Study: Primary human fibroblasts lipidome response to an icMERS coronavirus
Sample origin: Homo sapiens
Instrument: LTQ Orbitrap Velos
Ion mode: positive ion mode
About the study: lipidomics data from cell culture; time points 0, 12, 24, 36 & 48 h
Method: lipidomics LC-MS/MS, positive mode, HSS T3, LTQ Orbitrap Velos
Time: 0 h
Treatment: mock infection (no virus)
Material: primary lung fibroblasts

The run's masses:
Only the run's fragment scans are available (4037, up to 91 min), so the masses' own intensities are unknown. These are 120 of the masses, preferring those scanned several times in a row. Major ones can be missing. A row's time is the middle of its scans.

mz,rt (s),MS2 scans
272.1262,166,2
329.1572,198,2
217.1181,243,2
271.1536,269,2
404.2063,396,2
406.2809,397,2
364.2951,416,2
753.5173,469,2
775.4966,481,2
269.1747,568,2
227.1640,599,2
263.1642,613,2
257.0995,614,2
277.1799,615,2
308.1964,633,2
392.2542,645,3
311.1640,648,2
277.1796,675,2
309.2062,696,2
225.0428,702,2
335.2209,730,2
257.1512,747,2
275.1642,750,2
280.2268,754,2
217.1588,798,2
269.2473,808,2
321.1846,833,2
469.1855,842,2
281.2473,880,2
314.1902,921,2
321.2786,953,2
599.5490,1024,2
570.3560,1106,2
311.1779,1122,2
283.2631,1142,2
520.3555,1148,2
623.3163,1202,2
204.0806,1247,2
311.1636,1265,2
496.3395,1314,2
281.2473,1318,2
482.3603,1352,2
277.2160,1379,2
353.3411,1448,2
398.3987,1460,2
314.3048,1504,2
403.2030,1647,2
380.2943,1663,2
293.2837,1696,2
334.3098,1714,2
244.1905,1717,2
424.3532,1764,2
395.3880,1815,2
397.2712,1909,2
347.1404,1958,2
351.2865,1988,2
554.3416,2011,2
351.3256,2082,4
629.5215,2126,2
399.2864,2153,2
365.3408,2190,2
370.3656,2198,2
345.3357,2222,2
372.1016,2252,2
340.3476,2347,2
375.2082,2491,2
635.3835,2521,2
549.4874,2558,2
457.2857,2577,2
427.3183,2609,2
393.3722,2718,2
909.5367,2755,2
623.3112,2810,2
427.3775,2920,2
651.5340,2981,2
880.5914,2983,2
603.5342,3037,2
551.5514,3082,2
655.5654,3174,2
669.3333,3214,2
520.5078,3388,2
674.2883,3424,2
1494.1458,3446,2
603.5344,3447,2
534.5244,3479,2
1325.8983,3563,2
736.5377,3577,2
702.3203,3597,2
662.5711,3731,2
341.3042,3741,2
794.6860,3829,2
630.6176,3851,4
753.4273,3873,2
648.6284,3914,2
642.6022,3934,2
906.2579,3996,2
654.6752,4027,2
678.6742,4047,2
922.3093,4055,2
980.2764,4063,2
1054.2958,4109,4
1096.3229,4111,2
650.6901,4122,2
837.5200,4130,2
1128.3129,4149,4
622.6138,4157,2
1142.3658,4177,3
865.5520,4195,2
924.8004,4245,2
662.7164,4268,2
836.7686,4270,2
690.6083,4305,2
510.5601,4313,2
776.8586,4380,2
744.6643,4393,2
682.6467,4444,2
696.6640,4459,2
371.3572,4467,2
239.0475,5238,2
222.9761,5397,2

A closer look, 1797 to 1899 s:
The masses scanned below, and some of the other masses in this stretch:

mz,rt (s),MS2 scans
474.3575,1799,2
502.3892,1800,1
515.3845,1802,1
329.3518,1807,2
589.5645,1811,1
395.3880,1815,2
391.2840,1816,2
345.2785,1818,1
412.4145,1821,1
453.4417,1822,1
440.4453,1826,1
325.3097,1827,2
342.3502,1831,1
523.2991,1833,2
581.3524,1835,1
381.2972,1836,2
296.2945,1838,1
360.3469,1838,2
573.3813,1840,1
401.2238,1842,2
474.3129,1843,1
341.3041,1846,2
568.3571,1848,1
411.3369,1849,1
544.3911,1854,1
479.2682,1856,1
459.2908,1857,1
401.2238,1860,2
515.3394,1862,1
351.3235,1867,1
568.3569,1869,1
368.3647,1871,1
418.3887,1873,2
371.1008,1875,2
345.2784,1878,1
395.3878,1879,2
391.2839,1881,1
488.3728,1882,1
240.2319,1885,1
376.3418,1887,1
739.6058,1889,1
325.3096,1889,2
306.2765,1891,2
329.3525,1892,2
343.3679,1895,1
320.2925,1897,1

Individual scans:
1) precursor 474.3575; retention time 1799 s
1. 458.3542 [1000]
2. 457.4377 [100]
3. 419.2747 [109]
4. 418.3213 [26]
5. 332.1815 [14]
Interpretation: Ion formula probably C29H48NO4+. Some main peaks are unassigned, so the spectrum may be mixed.

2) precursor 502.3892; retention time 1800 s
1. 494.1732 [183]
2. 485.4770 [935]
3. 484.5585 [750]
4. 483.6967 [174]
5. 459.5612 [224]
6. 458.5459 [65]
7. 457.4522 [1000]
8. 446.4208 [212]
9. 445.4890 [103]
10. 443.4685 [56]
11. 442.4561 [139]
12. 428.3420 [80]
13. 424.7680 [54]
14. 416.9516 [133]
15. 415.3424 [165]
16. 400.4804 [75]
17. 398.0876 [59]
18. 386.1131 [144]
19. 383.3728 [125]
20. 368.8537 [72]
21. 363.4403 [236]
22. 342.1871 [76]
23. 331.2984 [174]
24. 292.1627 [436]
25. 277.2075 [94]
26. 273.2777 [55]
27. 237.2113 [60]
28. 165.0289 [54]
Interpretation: Ion formula probably C31H52NO4+. A better scan would help confirm this. Some main peaks are unassigned, so the spectrum may be mixed.

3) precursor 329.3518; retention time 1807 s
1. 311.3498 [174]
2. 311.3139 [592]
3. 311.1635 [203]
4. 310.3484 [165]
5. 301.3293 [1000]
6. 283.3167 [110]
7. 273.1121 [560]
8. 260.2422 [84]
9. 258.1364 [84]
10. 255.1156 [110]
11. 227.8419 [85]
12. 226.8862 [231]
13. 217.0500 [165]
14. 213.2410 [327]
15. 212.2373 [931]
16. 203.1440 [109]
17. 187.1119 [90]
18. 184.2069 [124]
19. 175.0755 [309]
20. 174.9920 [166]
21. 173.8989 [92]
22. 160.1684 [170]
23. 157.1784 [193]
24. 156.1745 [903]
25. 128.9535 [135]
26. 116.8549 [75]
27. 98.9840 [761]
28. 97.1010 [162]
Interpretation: Fragments with one fitting formula: 156.1745 C10H22N+, 97.1010 C7H13+. Formula: undetermined. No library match.

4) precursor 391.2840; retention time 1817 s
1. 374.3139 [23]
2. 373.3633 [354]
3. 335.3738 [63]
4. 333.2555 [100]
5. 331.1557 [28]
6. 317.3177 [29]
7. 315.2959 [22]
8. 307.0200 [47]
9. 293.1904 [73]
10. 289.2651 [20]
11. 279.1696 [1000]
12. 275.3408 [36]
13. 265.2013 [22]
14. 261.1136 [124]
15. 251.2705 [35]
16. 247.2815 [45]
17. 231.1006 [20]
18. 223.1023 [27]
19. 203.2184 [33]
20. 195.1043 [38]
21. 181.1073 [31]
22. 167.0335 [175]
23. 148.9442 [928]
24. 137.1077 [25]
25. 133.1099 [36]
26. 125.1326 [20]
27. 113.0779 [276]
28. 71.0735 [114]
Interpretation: Ion formula probably C24H39O4+. Some main peaks are unassigned, so the spectrum may be mixed.

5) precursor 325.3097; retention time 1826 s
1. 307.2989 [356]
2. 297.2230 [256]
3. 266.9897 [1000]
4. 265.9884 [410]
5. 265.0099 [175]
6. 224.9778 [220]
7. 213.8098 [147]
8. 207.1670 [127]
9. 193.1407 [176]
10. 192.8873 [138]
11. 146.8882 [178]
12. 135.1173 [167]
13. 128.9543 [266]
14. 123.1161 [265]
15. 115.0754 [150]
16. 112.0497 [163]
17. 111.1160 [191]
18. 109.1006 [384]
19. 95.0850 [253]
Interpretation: Ion formula probably C21H41O2+.

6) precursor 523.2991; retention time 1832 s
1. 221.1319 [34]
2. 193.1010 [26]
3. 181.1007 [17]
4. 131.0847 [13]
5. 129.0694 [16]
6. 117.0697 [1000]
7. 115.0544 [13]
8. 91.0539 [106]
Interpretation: Tentative formulas, best first: C39H39O+, score 0.72. Top candidate: [M+H]+ of C39H38O. Assuming C39H39O+: assigned product ions: 117.0697 C9H9+, 91.0539 C7H7+. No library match.

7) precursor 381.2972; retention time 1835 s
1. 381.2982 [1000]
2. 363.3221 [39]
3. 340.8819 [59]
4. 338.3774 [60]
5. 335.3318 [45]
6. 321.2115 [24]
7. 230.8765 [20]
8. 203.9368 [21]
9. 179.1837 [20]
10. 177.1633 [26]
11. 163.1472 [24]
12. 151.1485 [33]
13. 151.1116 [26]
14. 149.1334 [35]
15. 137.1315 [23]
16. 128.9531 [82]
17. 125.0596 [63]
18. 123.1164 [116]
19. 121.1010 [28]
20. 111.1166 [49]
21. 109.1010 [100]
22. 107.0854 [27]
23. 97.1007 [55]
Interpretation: Ion formula probably C21H42NaO4+.
Peak formulas, by exact mass:
- m/z 97.1007 C7H13+
- m/z 107.0854 C8H11+
- m/z 109.1010 C8H13+
- m/z 111.1166 C8H15+
- m/z 121.1010 C9H13+
- m/z 123.1164 C9H15+
- m/z 125.0596 C7H9O2+
- m/z 137.1315 C10H17+
- m/z 151.1116 C10H15O+
- m/z 151.1485 C11H19+
- m/z 163.1472 C12H19+
- m/z 177.1633 C13H21+
- m/z 381.2982 C21H42NaO4+ (precursor)

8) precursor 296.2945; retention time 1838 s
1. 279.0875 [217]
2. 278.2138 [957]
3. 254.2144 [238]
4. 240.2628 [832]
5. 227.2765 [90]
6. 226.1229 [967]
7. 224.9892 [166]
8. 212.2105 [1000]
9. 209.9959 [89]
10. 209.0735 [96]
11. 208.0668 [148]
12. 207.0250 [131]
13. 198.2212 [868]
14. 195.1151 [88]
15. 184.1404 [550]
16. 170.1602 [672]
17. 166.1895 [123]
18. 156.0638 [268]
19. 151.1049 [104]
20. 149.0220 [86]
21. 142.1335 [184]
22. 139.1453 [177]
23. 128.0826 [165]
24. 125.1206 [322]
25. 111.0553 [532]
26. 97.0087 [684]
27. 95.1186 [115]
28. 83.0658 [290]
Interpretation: Ion formula probably C19H38NO+. A better scan would help confirm this. Some main peaks are unassigned, so the spectrum may be mixed.

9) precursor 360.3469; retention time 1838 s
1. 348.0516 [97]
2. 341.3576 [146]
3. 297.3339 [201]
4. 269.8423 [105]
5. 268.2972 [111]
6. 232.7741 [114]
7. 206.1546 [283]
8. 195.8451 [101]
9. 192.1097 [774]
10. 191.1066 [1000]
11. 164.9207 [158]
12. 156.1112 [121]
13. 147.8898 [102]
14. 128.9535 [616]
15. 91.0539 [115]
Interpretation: Ion formula probably C21H46NO3+. A better scan would help confirm this.

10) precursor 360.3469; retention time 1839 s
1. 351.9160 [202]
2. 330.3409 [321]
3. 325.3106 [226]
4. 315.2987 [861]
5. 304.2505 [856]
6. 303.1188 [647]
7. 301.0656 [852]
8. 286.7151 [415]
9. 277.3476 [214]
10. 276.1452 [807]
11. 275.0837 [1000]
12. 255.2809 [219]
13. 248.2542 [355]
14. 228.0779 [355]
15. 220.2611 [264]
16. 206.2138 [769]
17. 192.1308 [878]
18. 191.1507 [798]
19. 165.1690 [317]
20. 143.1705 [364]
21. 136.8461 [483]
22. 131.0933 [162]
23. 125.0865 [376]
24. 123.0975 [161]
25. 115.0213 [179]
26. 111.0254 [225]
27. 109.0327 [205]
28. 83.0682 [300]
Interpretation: Ion formula probably C21H46NO3+. Some main peaks are unassigned, so the spectrum may be mixed.

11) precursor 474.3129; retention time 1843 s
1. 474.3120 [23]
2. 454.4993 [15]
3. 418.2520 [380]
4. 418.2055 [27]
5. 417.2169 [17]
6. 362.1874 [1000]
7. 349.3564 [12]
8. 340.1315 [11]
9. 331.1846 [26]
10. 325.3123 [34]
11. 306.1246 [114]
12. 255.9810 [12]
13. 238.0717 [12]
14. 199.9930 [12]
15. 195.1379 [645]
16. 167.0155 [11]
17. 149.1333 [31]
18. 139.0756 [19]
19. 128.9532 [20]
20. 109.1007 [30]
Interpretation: Tentative formulas, best first: C28H45NO3P+, score 0.27. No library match.

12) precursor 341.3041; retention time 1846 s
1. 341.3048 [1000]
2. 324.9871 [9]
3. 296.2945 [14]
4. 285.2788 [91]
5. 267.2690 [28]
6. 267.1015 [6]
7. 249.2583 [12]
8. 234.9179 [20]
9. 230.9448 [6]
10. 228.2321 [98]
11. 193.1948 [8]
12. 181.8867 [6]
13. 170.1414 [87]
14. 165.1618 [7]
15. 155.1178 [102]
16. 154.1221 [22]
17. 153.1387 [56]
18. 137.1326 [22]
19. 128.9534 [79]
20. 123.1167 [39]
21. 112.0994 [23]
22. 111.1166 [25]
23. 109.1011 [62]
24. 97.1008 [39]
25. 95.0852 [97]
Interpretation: Ion formula probably C21H41O3+.

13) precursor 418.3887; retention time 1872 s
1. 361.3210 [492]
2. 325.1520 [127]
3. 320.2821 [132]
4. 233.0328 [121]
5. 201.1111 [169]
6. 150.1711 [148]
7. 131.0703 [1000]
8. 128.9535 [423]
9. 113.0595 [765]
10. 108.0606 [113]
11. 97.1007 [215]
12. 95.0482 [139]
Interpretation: Ion formula probably C24H52NO4+.
Peak formulas, by exact mass:
- m/z 95.0482 C6H7O+
- m/z 97.1007 C7H13+
- m/z 113.0595 C6H9O2+
- m/z 131.0703 C6H11O3+

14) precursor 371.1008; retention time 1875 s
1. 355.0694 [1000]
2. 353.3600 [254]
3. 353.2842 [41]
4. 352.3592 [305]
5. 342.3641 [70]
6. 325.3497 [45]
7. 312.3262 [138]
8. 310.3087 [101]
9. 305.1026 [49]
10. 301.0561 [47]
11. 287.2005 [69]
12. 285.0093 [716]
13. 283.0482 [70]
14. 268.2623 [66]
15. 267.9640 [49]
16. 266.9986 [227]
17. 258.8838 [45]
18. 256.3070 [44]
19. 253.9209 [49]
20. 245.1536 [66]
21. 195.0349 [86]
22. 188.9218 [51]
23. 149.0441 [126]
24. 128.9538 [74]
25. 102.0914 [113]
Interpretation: Likely siloxane background ion.

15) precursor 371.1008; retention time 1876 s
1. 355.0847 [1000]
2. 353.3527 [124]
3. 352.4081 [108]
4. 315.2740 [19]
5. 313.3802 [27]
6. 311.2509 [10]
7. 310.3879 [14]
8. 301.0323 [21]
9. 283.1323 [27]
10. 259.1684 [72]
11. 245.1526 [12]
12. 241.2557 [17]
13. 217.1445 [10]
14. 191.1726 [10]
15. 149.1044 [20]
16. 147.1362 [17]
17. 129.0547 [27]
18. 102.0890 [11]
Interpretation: Likely siloxane background ion. A better scan would help confirm this.

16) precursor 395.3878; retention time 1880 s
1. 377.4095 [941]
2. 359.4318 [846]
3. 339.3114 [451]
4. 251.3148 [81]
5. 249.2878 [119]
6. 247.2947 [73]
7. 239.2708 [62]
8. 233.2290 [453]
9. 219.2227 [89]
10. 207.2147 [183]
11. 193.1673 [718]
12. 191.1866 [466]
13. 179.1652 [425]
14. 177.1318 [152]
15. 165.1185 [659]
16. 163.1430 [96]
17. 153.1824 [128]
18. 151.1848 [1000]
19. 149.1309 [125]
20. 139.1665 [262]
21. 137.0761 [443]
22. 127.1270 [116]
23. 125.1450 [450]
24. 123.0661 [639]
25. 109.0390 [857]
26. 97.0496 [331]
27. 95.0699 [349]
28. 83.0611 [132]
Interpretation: Composition C26H51O2+; not identified further. A better scan would help confirm this. Some main peaks are unassigned, so the spectrum may be mixed.

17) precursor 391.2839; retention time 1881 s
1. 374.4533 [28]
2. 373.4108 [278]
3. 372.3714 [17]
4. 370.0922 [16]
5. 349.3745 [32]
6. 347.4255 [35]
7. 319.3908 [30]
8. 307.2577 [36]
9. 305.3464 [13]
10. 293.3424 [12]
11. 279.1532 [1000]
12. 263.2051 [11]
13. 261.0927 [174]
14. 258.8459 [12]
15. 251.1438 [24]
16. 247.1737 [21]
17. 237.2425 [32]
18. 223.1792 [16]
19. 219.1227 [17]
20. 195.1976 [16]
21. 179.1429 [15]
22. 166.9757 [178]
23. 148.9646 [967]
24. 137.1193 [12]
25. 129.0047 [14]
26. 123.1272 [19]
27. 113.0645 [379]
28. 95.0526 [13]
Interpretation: Ion formula probably C24H39O4+. Some main peaks are unassigned, so the spectrum may be mixed.

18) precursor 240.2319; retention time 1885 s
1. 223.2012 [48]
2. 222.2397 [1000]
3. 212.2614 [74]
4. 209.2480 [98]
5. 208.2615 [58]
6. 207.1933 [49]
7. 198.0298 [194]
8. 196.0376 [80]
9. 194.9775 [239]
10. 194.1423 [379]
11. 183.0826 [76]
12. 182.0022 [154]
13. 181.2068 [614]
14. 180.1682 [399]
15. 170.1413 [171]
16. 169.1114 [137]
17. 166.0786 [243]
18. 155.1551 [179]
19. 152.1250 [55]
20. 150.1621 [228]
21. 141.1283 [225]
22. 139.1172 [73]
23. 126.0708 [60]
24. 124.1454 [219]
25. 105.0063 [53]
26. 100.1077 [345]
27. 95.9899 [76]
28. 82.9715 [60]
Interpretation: Ion formula probably C15H30NO+. Some main peaks are unassigned, so the spectrum may be mixed.

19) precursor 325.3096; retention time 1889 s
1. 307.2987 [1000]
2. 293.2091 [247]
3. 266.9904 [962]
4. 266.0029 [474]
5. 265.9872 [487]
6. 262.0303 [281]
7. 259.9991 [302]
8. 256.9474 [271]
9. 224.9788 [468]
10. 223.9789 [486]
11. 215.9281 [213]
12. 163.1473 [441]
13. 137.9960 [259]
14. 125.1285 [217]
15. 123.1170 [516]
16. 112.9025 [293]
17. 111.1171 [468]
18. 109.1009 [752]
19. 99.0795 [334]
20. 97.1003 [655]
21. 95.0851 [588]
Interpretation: Ion formula probably C21H41O2+.

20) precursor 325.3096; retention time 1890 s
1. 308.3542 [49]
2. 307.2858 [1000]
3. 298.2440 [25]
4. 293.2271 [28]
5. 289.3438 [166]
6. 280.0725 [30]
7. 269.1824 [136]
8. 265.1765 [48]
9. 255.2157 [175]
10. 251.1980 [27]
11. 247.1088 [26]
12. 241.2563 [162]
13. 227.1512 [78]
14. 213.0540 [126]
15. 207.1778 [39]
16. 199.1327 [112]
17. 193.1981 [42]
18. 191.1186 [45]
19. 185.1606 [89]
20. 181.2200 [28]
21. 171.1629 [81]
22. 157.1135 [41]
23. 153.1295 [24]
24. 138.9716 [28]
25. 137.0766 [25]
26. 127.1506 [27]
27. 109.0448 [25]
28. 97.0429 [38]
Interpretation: Composition C21H41O2+; not identified further. A better scan would help confirm this. Some main peaks are unassigned, so the spectrum may be mixed.

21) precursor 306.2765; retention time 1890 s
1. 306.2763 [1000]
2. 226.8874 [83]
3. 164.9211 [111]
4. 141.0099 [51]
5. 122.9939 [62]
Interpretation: Ion formula probably C18H37NNaO+. This ion alone may not settle the call.

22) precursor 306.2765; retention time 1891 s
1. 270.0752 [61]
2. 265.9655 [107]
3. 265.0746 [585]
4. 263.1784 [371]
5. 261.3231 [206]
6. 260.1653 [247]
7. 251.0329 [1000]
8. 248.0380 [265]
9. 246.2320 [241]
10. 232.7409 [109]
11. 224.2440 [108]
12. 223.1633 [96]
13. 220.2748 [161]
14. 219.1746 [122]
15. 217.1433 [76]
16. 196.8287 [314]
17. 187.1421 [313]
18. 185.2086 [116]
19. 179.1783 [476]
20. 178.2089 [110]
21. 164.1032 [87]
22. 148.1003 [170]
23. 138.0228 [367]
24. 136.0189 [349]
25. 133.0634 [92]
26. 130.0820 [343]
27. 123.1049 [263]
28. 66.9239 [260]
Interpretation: Ion formula probably C18H37NNaO+. This ion alone may not settle the call.

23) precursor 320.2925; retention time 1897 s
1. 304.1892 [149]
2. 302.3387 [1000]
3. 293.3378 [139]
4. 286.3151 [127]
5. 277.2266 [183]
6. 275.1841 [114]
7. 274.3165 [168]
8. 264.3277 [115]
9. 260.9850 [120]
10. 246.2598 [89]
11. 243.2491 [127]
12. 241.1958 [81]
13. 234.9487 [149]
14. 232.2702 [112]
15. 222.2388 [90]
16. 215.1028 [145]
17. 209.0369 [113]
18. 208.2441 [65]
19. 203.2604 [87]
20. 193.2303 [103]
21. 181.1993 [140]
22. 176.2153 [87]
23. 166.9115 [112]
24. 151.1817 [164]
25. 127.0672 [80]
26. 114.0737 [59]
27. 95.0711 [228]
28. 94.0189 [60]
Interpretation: Ion formula probably C19H39NNaO+. This ion alone may not settle the call.

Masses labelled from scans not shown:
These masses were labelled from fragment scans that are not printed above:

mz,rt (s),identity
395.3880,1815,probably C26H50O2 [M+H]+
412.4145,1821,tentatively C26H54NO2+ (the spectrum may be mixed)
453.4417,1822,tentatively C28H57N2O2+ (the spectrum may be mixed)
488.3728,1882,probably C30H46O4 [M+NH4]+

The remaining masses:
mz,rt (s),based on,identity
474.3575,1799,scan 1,tentatively C29H48NO4+ (the spectrum may be mixed)
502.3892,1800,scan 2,tentatively C31H52NO4+ (the spectrum may be mixed)
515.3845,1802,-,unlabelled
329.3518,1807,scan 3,unlabelled
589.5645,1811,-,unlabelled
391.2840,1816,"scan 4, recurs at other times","tentatively C24H39O4+ (the spectrum may be mixed) (perhaps background, or a peak's tail)"
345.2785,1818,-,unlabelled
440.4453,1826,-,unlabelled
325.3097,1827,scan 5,tentatively C21H41O2+
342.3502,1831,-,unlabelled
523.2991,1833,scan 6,unlabelled
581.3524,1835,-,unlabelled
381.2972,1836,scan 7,tentatively C21H42NaO4+
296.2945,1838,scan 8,tentatively C19H38NO+ (the spectrum may be mixed)
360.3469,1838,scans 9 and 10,tentatively C21H46NO3+
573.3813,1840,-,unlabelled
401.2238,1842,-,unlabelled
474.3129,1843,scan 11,unlabelled
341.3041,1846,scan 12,tentatively C21H41O3+
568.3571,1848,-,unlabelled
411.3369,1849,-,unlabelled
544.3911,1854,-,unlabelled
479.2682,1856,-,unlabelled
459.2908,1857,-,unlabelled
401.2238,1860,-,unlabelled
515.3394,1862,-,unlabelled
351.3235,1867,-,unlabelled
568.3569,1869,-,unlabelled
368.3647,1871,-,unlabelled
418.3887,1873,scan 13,tentatively C24H52NO4+
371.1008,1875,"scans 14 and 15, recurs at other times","probably a siloxane background ion (perhaps background, or a peak's tail)"
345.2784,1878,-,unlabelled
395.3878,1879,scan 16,probably C26H51O2+ (the spectrum may be mixed)
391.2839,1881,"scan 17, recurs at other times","tentatively C24H39O4+ (the spectrum may be mixed) (perhaps background, or a peak's tail)"
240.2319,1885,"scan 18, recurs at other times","tentatively C15H30NO+ (the spectrum may be mixed) (perhaps background, or a peak's tail)"
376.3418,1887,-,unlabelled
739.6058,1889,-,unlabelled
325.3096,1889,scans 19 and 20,tentatively C21H41O2+
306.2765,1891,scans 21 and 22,tentatively C18H37NNaO+
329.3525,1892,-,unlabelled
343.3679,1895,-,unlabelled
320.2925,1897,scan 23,tentatively C19H39NNaO+